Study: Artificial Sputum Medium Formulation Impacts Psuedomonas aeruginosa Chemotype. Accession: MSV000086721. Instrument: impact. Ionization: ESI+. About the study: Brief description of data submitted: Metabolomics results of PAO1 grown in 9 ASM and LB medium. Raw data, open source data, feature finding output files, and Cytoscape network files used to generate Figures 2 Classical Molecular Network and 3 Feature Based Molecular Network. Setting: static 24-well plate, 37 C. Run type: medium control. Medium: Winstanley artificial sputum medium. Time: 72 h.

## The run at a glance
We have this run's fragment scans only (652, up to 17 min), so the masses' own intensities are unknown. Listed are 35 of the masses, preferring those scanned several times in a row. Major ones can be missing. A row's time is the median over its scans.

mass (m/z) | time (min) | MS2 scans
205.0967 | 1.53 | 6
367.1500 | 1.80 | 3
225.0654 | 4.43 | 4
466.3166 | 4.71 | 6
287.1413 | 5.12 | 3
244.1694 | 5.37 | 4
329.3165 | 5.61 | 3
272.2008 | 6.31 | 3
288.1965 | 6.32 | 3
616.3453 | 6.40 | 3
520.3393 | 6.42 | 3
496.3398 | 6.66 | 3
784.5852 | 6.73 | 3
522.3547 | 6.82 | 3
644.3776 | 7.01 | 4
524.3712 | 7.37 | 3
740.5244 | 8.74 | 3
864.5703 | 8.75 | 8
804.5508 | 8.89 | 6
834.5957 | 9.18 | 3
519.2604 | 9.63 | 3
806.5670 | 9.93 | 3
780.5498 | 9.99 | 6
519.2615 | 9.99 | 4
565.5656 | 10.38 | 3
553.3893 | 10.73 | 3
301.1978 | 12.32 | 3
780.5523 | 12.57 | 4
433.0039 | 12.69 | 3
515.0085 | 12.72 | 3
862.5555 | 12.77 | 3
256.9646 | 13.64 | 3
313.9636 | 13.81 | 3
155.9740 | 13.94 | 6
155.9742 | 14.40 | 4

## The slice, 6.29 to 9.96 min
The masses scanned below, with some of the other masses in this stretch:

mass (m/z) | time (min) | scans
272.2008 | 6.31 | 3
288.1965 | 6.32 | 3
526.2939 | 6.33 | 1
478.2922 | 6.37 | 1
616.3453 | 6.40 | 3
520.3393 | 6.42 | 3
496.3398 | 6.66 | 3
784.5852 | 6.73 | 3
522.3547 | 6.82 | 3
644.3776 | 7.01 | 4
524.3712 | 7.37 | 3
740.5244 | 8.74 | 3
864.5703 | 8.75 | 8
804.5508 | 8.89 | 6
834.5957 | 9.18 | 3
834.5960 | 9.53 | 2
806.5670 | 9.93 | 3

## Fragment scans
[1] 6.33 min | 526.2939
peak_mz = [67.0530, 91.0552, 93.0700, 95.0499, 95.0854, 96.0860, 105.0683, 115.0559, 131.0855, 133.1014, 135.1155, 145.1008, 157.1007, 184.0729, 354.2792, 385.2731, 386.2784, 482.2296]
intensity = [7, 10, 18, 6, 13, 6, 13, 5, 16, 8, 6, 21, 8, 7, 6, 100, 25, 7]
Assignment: The ion is C27H45NO7P+. Class: Glycerophospholipids.
Annotated peaks: 482.2296 C24H37NO7P+ (loss of C3H8); 385.2731 C25H37O3+; 354.2792 C24H36NO+; 184.0729 C5H15NO4P+; 157.1007 C12H13+; 145.1008 C11H13+; 133.1014 C10H13+; 131.0855 C10H11+; 95.0854 C7H11+; 95.0499 C6H7O+; 93.0700 C7H9+

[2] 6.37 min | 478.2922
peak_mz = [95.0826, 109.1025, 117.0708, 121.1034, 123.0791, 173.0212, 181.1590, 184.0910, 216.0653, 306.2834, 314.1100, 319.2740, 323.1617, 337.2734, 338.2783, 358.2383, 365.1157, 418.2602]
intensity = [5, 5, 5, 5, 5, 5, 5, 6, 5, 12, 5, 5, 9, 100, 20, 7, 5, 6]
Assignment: LPE 18:2, C23H44NO7P, [M+H]+; lysophosphatidylethanolamine by its class-specific fragments.
Annotated peaks: 358.2383 C22H32NO3+; 337.2734 C21H37O3+; 323.1617 C14H28O6P+; 216.0653 C12H10NO3+; 181.1590 C12H21O+; 173.0212 C3H10O6P+

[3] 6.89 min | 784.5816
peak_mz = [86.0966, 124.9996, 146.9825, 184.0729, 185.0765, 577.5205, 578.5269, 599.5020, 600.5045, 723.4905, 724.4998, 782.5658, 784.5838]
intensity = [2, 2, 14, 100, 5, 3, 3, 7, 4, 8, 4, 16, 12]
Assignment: Ion C44H83NO8P+, likely [M+H]+ of C44H82NO8P; structure open. Class: Glycerophospholipids.
Annotated peaks: 784.5838 precursor; 599.5020 C39H67O4+; 184.0729 C5H15NO4P+

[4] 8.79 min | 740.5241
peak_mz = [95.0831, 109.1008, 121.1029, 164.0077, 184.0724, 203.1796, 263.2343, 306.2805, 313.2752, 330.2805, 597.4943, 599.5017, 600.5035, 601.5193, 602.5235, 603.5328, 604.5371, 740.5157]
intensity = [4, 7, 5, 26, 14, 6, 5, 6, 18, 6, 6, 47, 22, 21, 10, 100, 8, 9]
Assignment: The ion is C41H75NO8P+. Class: Glycerophospholipids.
Annotated peaks: 740.5157 precursor; 603.5328 C39H71O4+; 601.5193 C39H69O4+; 599.5017 C39H67O4+; 313.2752 C22H35N+•; 203.1796 C15H23+; 184.0724 C5H15NO4P+; 109.1008 C8H13+

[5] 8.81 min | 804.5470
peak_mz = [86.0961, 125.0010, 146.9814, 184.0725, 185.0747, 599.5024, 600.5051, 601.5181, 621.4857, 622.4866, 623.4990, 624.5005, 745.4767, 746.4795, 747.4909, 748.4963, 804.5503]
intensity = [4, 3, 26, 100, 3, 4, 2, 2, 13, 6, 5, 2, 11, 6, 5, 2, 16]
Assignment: The ion is C44H80NNaO8P+. Class: Glycerophospholipids.
Annotated peaks: 804.5503 precursor; 747.4909 C41H73NaO8P+ (loss of C3H7N); 745.4767 C41H71NaO8P+ (loss of C3H9N); 146.9814 C2H5NaO4P+; 86.0961 C5H12N+

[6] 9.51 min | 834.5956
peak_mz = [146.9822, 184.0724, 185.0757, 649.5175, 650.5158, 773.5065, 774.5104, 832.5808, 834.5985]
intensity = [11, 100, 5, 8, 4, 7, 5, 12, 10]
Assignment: [M+H]+ of PC 40:6, C48H84NO8P.
Annotated peaks: 834.5985 precursor; 650.5158 C42H68NO4+; 184.0724 C5H15NO4P+

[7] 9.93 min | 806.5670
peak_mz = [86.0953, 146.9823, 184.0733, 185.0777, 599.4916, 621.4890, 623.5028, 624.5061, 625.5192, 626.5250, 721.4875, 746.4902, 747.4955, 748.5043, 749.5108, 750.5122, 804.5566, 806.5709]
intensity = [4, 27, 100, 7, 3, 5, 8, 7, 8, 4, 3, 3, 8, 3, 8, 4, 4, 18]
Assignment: Ion C46H81NO8P+, likely [M+H]+ of C46H80NO8P; structure open. Class: Glycerophospholipids.
Annotated peaks: 806.5709 precursor; 749.5108 C43H74O8P+ (loss of C3H7N); 747.4955 C43H72O8P+ (loss of C3H9N); 625.5192 C41H69O4+; 184.0733 C5H15NO4P+

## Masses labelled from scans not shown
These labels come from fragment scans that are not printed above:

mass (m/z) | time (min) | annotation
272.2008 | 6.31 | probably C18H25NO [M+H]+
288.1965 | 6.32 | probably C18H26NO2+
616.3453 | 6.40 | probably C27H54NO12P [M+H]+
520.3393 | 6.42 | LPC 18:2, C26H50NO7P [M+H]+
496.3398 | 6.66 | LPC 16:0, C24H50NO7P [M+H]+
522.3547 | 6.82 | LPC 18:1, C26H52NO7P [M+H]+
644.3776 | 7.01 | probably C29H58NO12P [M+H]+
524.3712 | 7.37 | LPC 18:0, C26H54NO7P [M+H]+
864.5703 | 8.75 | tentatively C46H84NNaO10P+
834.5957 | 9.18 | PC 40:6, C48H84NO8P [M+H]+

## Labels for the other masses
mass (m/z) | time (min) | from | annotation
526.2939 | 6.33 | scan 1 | C27H45NO7P+
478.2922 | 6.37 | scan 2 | LPE 18:2, C23H44NO7P [M+H]+
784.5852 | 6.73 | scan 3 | probably C44H82NO8P [M+H]+
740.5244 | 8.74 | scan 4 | C41H75NO8P+
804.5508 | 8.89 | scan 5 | C44H80NNaO8P+
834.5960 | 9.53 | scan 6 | PC 40:6, C48H84NO8P [M+H]+
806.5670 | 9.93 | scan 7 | probably C46H80NO8P [M+H]+